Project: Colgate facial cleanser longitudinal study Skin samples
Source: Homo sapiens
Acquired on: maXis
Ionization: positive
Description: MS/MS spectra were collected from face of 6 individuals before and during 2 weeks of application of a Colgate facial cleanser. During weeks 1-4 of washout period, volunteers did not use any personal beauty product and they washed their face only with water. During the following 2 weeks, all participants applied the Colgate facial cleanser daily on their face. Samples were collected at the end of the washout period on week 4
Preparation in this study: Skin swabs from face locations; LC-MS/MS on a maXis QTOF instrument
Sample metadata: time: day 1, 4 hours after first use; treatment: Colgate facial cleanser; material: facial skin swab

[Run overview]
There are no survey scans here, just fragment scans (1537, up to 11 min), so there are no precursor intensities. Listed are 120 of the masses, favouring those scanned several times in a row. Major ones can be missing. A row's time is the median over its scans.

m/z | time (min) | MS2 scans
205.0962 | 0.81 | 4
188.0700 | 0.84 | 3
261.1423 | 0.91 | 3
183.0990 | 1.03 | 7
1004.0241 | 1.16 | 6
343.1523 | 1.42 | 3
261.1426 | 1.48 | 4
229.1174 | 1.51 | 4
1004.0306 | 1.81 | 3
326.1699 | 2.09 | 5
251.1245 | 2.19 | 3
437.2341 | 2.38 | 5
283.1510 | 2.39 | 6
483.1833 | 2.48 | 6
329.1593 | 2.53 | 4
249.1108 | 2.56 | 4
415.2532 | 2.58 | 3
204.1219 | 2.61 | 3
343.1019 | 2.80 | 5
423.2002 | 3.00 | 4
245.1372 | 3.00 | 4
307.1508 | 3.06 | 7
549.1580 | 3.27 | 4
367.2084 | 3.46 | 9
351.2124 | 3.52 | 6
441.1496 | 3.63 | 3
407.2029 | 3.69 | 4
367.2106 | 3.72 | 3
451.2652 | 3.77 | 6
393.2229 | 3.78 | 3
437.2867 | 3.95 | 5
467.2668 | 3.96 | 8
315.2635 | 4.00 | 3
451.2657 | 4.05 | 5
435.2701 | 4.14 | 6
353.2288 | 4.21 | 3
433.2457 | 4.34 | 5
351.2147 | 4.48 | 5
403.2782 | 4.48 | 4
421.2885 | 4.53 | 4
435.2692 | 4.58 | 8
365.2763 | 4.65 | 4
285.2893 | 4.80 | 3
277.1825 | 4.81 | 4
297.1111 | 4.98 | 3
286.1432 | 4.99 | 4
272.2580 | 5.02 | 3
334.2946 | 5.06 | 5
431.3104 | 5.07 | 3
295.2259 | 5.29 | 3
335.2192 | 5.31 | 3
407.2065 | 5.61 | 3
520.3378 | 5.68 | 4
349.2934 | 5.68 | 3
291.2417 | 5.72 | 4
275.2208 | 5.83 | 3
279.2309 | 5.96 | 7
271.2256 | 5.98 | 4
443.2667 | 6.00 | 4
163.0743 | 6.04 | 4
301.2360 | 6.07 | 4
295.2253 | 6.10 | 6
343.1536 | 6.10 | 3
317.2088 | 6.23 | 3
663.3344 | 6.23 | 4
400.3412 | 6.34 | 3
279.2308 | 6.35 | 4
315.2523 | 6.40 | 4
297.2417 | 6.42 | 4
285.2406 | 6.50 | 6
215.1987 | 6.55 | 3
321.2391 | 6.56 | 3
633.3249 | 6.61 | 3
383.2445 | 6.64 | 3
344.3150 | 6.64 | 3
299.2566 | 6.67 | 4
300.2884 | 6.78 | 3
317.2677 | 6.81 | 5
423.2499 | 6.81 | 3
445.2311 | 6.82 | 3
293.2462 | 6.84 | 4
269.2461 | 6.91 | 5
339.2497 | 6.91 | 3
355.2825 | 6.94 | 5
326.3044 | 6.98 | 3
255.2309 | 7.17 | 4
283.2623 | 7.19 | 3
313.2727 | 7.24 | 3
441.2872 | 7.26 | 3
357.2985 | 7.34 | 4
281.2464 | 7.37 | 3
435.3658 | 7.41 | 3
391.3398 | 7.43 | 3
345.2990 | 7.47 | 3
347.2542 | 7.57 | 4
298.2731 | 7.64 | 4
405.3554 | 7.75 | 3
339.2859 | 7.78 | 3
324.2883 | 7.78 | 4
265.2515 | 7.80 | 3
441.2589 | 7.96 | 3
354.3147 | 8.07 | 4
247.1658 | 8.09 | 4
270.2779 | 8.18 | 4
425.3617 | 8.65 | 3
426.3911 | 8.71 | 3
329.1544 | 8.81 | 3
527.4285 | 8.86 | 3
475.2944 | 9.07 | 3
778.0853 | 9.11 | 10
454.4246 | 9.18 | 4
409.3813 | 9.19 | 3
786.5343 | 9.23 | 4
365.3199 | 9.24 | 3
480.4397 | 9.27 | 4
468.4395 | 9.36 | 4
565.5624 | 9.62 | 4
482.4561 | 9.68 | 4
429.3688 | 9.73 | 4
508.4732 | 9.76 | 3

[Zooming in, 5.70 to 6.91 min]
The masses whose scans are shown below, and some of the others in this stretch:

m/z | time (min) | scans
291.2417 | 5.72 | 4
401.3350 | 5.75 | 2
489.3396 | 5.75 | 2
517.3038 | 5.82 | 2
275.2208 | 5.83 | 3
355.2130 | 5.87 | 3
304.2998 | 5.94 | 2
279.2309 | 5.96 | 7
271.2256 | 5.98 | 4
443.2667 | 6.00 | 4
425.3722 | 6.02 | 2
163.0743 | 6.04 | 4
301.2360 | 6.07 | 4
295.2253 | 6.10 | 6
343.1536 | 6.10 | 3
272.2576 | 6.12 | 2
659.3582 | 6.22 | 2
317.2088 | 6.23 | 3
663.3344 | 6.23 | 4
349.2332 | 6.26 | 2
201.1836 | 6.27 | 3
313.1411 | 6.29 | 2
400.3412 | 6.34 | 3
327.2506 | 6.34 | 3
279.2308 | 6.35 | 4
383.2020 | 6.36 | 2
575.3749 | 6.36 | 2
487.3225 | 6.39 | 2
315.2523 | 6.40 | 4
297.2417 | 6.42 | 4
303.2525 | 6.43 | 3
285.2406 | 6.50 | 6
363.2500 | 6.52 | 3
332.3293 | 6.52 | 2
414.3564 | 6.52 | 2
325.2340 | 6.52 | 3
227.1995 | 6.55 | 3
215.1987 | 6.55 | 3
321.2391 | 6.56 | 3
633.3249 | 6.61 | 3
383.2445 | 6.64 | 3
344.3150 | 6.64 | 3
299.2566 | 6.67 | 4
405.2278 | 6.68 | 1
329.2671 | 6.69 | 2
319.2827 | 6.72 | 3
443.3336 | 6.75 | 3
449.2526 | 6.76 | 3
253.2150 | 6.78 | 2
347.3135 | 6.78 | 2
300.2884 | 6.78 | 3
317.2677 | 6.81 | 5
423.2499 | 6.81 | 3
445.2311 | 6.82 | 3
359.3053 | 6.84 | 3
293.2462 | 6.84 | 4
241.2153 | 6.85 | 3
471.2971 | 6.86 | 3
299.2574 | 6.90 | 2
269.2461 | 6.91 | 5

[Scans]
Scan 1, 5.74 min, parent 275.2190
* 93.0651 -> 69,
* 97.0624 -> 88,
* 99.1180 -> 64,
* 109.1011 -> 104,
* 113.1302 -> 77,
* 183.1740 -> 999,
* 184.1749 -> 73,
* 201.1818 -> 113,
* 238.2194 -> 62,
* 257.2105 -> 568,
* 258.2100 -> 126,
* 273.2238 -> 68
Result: [M+H]+ of MG 12:0, C15H30O4. This scan alone may not settle the call. Estimated probability 0.91.
Peak assignments: 109.1011 C8H13+; 183.1740 C12H23O+ (loss of C3H8O3); 257.2105 C15H29O3+ (loss of H2O)

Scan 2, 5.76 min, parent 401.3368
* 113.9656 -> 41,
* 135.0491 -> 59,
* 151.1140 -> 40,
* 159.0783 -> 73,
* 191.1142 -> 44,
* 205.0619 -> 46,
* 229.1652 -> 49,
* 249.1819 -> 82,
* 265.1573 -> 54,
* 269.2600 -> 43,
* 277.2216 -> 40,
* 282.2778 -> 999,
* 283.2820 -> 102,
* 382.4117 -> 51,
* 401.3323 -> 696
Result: Tentative formulas, best first: C22H45N2O4+ 0.73. Top candidate: [M+H]+ of C22H44N2O4. Under C22H45N2O4+: fragment formulas: 282.2778 C18H36NO+, 269.2600 C16H33N2O+, 249.1819 C11H25N2O4+.

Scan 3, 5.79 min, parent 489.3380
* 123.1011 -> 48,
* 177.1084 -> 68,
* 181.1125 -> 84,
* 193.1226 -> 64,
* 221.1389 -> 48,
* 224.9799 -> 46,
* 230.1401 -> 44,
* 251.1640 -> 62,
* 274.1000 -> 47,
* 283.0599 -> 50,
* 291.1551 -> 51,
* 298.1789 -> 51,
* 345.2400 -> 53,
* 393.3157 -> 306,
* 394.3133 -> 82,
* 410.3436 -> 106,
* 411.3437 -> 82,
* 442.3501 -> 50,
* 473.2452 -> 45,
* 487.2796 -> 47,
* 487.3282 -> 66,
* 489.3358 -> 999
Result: Ion formula probably C24H50NaO8+. Another ion of the same compound would help confirm this.

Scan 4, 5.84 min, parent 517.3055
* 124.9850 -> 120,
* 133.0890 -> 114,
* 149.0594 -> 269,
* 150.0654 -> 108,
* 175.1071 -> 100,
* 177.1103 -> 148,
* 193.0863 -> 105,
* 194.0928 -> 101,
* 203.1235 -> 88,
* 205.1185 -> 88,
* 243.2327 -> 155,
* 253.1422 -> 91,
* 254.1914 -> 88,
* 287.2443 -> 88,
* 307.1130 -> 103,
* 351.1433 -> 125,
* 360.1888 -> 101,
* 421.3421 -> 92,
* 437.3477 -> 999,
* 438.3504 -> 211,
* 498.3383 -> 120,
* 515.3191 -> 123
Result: Ion formula probably C23H49O10S+. This scan alone may not settle the call. Estimated probability 0.70.
Ranked candidates for C23H48O10S [M+H]+: CCCCCCCCCCCOCCOCCOCCOCCOCCOCCOS(=O)(=O)O (in silico), p=0.11; none of these, p=0.89
Peak assignments: 149.0594 C9H9O2+; 193.0863 C11H13O3+; 243.2327 C15H31O2+; 253.1422 C14H21O4+; 437.3477 C23H49O7+ (loss of SO3)

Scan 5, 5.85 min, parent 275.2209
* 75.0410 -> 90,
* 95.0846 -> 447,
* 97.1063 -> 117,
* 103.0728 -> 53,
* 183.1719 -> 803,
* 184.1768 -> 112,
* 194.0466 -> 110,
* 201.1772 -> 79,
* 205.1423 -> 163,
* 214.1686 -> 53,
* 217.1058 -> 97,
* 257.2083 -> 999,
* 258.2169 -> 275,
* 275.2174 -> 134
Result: Ion formula C15H31O4+; adduct and structure open. This scan alone may not settle the call.

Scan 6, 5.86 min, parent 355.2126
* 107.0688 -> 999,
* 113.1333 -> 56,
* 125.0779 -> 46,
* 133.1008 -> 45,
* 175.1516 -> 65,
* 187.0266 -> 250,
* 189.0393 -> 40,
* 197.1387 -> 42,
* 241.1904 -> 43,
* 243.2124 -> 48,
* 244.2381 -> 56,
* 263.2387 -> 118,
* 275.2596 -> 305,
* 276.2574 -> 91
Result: Likely 2-(2-dodecoxyethoxy)ethyl hydrogen sulfate, CCCCCCCCCCCCOCCOCCOS(=O)(=O)O or a close isomer (C16H34O6S, [M+H]+). Estimated probability 0.72. Class: Organic sulfuric acids and derivatives.
Peak assignments: 107.0688 C4H11O3+; 113.1333 C8H17+; 133.1008 C10H13+; 175.1516 C10H23S+; 187.0266 C4H11O6S+; 243.2124 C15H31S+; 275.2596 C16H35O3+ (loss of SO3)

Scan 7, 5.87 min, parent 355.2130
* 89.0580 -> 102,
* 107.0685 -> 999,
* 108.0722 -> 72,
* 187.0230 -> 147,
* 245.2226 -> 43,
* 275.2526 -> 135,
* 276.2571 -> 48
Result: Ion formula probably C16H35O6S+. This scan alone may not settle the call. Some main peaks are unassigned, so the spectrum may be mixed.

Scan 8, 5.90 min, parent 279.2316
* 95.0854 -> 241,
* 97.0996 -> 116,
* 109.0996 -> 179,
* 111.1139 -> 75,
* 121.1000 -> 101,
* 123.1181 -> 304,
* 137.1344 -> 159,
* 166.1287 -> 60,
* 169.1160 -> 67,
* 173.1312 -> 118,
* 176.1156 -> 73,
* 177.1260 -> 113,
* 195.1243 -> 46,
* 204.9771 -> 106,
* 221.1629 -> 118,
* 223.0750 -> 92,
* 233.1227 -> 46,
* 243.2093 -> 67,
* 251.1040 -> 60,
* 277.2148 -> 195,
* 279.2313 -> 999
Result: Ion formula C18H31O2+; adduct and structure open.

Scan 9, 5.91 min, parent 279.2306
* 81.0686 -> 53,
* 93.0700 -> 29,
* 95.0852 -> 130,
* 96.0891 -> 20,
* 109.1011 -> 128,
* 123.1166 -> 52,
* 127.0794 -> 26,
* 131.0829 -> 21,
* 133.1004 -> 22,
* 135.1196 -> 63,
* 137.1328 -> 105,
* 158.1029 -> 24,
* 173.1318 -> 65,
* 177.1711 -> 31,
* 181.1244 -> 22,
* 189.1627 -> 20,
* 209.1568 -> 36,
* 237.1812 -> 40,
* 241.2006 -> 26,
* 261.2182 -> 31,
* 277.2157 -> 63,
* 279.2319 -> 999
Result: Ion formula C18H31O2+; adduct and structure open.

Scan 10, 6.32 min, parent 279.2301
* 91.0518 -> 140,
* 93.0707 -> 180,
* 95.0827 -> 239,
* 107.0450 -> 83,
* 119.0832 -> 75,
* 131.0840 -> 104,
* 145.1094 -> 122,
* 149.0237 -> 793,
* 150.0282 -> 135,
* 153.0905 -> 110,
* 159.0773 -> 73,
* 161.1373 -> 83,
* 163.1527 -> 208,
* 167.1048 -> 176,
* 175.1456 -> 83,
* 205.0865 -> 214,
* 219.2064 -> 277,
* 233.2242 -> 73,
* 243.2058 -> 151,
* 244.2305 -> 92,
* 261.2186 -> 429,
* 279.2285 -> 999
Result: Mass differences fit H2O to 261.2186.

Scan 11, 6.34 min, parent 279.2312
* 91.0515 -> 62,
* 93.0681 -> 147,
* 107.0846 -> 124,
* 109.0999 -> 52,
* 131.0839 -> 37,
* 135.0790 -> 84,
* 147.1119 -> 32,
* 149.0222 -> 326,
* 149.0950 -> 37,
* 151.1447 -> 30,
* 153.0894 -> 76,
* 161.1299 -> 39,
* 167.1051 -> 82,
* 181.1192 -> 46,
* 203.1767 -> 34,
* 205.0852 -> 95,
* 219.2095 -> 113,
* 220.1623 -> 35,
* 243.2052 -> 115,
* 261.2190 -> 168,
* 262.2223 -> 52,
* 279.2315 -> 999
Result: Ion formula C18H31O2+; adduct and structure open.

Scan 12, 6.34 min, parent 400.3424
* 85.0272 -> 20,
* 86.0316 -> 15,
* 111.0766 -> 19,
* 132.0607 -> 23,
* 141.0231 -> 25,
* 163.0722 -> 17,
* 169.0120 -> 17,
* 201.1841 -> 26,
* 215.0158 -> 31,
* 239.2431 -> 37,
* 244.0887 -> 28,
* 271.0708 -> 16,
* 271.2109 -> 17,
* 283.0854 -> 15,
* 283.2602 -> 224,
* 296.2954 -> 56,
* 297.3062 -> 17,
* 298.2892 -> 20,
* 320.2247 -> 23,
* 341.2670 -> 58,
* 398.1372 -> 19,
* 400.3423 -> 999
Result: Ion formula probably C23H46NO4+.

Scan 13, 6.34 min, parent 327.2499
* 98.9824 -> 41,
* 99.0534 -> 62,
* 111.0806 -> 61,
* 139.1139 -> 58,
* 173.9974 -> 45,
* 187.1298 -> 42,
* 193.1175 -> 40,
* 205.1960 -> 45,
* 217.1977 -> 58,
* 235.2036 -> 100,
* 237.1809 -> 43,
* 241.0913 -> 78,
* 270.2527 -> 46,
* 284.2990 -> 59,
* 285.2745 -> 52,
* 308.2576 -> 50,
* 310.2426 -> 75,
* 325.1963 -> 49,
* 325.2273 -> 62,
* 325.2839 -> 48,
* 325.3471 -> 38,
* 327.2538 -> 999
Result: Ion formula C19H35O4+; adduct and structure open. This scan alone may not settle the call.

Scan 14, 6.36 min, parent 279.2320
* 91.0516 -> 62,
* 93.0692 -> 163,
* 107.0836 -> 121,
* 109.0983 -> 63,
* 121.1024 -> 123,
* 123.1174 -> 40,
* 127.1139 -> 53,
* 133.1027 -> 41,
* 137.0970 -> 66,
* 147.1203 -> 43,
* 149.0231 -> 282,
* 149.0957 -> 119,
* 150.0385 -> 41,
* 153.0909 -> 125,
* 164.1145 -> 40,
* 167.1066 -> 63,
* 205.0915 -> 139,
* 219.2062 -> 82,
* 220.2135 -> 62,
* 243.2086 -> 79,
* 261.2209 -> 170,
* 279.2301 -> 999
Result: Ion formula C18H31O2+; adduct and structure open.

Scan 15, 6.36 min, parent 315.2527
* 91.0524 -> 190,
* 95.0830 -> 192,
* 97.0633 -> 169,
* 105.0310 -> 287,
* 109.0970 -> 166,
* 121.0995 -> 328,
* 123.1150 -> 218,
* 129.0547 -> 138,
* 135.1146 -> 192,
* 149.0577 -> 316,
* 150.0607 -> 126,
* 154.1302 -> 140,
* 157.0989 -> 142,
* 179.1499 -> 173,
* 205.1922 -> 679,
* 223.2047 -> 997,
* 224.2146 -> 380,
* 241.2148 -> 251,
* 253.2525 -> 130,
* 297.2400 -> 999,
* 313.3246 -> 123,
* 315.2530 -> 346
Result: Ion formula C18H35O4+; adduct and structure open. This scan alone may not settle the call.

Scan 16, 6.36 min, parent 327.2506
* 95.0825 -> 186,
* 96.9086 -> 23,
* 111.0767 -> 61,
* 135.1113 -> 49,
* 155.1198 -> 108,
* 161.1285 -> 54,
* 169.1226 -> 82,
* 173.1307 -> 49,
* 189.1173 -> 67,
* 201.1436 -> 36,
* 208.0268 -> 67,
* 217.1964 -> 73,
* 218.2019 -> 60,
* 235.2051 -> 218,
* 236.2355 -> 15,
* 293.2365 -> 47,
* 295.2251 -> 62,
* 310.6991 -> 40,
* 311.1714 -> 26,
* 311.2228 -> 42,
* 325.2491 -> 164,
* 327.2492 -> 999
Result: Mass differences fit CH4O to 295.2251. By mass alone: 135.1113 C5H15N2O2+.

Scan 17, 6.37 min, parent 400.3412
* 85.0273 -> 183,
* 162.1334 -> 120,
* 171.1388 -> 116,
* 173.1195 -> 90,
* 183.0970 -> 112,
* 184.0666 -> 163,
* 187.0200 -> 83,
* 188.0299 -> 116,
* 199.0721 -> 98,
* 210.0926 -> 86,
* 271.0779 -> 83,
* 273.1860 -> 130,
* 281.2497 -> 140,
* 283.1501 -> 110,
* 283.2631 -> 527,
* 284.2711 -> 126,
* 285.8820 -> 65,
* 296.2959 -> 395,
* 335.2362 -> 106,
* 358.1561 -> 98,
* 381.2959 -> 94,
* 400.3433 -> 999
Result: Ion formula C23H46NO4+; adduct and structure open.

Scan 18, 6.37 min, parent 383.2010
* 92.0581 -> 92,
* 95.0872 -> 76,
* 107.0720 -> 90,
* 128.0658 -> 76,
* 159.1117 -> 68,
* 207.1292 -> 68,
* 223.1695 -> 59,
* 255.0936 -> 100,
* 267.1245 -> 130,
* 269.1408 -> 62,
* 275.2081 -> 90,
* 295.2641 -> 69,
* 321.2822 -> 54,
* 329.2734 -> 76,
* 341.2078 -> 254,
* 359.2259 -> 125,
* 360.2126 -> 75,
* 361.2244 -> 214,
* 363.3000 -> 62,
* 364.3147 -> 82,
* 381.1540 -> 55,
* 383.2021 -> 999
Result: Ion formula probably C18H32NaO7+. This scan alone may not settle the call.

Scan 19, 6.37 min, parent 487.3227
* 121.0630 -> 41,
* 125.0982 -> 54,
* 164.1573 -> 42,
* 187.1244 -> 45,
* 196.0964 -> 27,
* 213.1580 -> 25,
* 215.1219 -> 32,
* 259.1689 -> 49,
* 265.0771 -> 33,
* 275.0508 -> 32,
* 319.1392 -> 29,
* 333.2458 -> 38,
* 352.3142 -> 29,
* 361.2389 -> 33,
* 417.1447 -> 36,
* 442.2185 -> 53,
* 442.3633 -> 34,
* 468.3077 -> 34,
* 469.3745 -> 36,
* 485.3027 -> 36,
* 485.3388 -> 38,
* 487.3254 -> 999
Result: Ion formula probably C24H48NaO8+. Another ion of the same compound would help confirm this.

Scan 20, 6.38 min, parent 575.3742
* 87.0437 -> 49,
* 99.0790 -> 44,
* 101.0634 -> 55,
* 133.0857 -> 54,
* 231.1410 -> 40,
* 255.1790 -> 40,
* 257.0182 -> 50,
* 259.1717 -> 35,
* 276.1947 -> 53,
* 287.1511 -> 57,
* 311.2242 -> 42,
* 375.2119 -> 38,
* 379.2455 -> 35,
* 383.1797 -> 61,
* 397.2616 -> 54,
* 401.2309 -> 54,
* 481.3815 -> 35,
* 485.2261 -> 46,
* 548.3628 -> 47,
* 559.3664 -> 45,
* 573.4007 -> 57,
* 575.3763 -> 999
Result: Ion formula C28H56NaO10+; adduct and structure open. Another ion of the same compound would help confirm this.

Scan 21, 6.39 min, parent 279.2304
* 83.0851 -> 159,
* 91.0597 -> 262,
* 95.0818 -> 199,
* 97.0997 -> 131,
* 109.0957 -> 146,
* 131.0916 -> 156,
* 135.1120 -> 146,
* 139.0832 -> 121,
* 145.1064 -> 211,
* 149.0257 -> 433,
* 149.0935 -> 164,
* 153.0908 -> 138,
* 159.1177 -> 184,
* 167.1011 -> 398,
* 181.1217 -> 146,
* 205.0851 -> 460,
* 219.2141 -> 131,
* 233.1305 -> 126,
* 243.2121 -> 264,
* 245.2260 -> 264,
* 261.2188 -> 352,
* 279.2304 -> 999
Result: Ion formula probably C18H31O2+. Some main peaks are unassigned, so the spectrum may be mixed.

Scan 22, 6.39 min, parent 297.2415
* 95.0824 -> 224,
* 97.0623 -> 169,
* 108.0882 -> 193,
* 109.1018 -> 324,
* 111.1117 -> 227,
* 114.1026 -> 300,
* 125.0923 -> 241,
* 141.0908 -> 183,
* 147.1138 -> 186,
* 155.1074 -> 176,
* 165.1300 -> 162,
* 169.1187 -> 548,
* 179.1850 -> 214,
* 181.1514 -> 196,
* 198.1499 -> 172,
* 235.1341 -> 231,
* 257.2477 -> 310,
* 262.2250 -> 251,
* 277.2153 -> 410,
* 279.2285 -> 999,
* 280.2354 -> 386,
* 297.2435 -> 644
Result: Ion formula probably C18H33O3+. Some main peaks are unassigned, so the spectrum may be mixed.

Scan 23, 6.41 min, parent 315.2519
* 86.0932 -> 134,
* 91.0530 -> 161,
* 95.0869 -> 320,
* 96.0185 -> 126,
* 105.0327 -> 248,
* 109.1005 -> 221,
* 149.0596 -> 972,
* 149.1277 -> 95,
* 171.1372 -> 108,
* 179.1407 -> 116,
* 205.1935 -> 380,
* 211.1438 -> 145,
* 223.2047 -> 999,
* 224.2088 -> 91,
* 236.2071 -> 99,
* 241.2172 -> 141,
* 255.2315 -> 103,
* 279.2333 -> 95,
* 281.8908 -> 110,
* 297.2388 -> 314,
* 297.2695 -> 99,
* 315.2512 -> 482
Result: A weak lead: MG 15:1, C18H34O4, [M+H]+. Estimated probability 0.52.
Peak assignments: 91.0530 C7H7+; 105.0327 C7H5O+; 109.1005 C8H13+; 171.1372 C10H19O2+; 205.1935 C15H25+; 223.2047 C15H27O+ (loss of C3H8O3); 241.2172 C15H29O2+ (loss of C3H6O2); 255.2315 C16H31O2+ (loss of C2H4O2); 279.2333 C18H31O2+ (loss of 2 H2O); 315.2512 C18H35O4+ precursor

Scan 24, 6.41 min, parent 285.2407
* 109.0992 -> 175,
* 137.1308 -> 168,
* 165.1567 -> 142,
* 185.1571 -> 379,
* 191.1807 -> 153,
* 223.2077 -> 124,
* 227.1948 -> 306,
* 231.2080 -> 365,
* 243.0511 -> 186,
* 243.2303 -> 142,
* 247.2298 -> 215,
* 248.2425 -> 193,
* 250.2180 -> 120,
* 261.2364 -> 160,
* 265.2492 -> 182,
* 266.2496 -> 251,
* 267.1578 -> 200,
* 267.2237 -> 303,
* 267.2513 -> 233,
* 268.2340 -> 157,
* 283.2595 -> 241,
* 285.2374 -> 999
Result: Mass differences fit C2H2O to 243.2303, 3 H2O to 231.2080.

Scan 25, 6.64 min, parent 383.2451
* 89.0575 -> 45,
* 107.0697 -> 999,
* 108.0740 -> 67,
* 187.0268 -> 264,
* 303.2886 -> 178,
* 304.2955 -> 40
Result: Likely 2-(2-tetradecoxyethoxy)ethyl hydrogen sulfate, CCCCCCCCCCCCCCOCCOCCOS(=O)(=O)O or a close isomer (C18H38O6S, [M+H]+). Estimated probability 0.75. Class: Organic sulfuric acids and derivatives.
Peak assignments: 107.0697 C4H11O3+; 187.0268 C4H11O6S+; 303.2886 C18H39O3+ (loss of SO3)

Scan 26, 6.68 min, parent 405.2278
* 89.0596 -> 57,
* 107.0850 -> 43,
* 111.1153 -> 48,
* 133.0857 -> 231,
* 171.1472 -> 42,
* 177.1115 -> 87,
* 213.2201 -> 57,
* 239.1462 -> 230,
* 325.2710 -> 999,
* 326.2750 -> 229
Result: Comes out with scan 25, and together they fit one molecule, C18H38O6S, as [M+H]+ there and [M+Na]+ here. So this ion is probably C18H38NaO6S+.
Ranked candidates for C18H38O6S [M+Na]+: 2-(2-tetradecoxyethoxy)ethyl hydrogen sulfate, CCCCCCCCCCCCCCOCCOCCOS(=O)(=O)O, p=0.43; [(9S,10S)-9,10-dihydroxyoctadecyl] hydrogen sulfate, CCCCCCCCC(O)C(O)CCCCCCCCOS(=O)(=O)O, p=0.03; none of these, p=0.54
Peak assignments: 89.0596 C4H9O2+; 107.0850 C8H11+; 111.1153 C8H15+; 133.0857 C6H13O3+; 177.1115 C8H17O4+; 213.2201 C14H29O+; 325.2710 C18H38NaO3+ (loss of SO3)

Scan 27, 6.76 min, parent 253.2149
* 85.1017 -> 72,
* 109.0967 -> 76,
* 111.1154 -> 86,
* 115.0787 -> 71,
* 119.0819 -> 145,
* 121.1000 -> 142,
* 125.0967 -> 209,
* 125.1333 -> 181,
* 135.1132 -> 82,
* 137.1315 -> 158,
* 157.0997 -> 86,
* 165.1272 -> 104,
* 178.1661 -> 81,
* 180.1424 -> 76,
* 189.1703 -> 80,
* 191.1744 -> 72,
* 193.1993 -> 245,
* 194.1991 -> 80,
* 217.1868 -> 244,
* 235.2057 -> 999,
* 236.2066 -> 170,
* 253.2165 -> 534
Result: Ion formula C16H29O2+; adduct and structure open. Estimated probability 0.91.
Peak assignments: 85.1017 C6H13+; 111.1154 C8H15+; 121.1000 C9H13+; 125.0967 C8H13O+; 125.1333 C9H17+; 137.1315 C10H17+; 165.1272 C11H17O+ (loss of C5H12O); 235.2057 C16H27O+ (loss of H2O); 253.2165 C16H29O2+ precursor

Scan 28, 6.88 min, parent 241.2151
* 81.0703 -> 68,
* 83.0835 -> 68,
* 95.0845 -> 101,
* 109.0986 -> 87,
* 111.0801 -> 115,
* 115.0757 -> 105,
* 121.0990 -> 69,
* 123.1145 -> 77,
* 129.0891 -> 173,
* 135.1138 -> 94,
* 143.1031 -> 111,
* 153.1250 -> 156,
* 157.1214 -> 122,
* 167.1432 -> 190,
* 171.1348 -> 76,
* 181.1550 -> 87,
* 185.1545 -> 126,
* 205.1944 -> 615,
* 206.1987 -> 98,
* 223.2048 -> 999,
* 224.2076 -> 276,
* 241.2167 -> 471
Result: Likely formula C15H28O2 ([M+H]+, ion C15H29O2+). Estimated probability 0.93.
Peak assignments: 81.0703 C6H9+; 95.0845 C7H11+; 111.0801 C7H11O+; 115.0757 C6H11O2+; 157.1214 C9H17O2+ (loss of C6H12); 167.1432 C11H19O+ (loss of C4H10O); 185.1545 C11H21O2+ (loss of C4H8); 205.1944 C15H25+ (loss of 2 H2O); 223.2048 C15H27O+ (loss of H2O); 241.2167 C15H29O2+ precursor

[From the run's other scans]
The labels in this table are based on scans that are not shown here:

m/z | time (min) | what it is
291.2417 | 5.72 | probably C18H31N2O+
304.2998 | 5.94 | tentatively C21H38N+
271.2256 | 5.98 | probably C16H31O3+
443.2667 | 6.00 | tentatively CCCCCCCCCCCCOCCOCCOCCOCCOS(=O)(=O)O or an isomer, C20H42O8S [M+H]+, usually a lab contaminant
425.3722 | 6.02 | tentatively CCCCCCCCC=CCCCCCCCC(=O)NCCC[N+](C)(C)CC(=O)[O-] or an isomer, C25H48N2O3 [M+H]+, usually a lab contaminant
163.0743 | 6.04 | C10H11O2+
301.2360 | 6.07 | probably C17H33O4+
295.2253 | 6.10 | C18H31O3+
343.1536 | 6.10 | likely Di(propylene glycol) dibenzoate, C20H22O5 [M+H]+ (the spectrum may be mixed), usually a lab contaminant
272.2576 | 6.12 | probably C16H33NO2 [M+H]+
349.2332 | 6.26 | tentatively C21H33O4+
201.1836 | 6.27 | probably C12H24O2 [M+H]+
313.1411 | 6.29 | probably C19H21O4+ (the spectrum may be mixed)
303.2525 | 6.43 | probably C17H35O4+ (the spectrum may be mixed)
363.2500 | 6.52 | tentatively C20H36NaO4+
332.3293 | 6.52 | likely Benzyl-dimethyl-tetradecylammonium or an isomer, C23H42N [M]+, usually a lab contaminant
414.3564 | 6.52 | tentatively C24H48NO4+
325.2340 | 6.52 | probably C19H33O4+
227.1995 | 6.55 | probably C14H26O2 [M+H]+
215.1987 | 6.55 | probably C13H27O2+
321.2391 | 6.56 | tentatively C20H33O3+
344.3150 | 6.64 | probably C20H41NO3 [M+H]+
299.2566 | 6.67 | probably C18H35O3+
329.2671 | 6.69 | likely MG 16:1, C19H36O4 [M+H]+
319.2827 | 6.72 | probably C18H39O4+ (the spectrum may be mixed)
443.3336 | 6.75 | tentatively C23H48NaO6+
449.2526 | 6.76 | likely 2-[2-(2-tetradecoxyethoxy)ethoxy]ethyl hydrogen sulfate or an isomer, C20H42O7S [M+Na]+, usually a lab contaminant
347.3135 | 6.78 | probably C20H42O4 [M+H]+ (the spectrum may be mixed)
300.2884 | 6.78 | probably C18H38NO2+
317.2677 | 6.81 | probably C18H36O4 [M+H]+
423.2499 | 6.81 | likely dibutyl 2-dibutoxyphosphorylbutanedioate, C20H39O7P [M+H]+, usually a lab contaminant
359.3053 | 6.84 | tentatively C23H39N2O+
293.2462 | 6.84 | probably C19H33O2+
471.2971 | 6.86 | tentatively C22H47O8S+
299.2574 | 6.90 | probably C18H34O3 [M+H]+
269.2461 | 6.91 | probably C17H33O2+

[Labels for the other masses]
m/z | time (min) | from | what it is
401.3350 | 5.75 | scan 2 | unknown
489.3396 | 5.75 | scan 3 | tentatively C24H50NaO8+
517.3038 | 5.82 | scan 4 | tentatively C23H49O10S+
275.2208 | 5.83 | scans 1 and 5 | likely MG 12:0, C15H30O4 [M+H]+
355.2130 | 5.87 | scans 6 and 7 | likely 2-(2-dodecoxyethoxy)ethyl hydrogen sulfate or an isomer, C16H34O6S [M+H]+, usually a lab contaminant
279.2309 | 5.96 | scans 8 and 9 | probably C18H31O2+
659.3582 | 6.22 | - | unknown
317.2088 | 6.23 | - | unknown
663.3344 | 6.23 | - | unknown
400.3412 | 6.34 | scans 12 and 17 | tentatively C23H46NO4+
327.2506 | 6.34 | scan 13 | probably C19H35O4+
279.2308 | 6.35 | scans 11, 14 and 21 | probably C18H31O2+
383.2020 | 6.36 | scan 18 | tentatively C18H32NaO7+
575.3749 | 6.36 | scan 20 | probably C28H56NaO10+
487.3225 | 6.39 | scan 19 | tentatively C24H48NaO8+
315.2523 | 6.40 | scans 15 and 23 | tentatively MG 15:1, C18H34O4 [M+H]+
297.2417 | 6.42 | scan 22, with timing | probably [M+H-H2O]+ of the molecule that gives 315.2523 (tentatively MG 15:1)
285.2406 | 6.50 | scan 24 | unknown
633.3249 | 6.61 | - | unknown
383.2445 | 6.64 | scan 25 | likely 2-(2-tetradecoxyethoxy)ethyl hydrogen sulfate or an isomer, C18H38O6S [M+H]+, usually a lab contaminant
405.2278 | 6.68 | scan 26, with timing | probably [M+Na]+ of the molecule that gives 383.2445 (C18H38O6S), usually a lab contaminant
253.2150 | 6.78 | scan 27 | C16H29O2+
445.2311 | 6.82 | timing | probably [M+Na]+ of the molecule that gives 423.2499 (likely dibutyl 2-dibutoxyphosphorylbutanedioate), usually a lab contaminant
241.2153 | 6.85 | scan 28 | probably C15H28O2 [M+H]+

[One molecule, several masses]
- At 6.40 min, 2 masses probably come from one molecule, tentatively MG 15:1 (C18H34O4): 315.2523 [M+H]+ and 297.2417 [M+H-H2O]+.
- At 6.64 min, 2 masses probably come from one molecule, likely 2-(2-tetradecoxyethoxy)ethyl hydrogen sulfate or an isomer (C18H38O6S), usually a lab contaminant: 383.2445 [M+H]+ and 405.2278 [M+Na]+.
- At 6.81 min, 2 masses probably come from one molecule, likely dibutyl 2-dibutoxyphosphorylbutanedioate (C20H39O7P), usually a lab contaminant: 423.2499 [M+H]+ and 445.2311 [M+Na]+.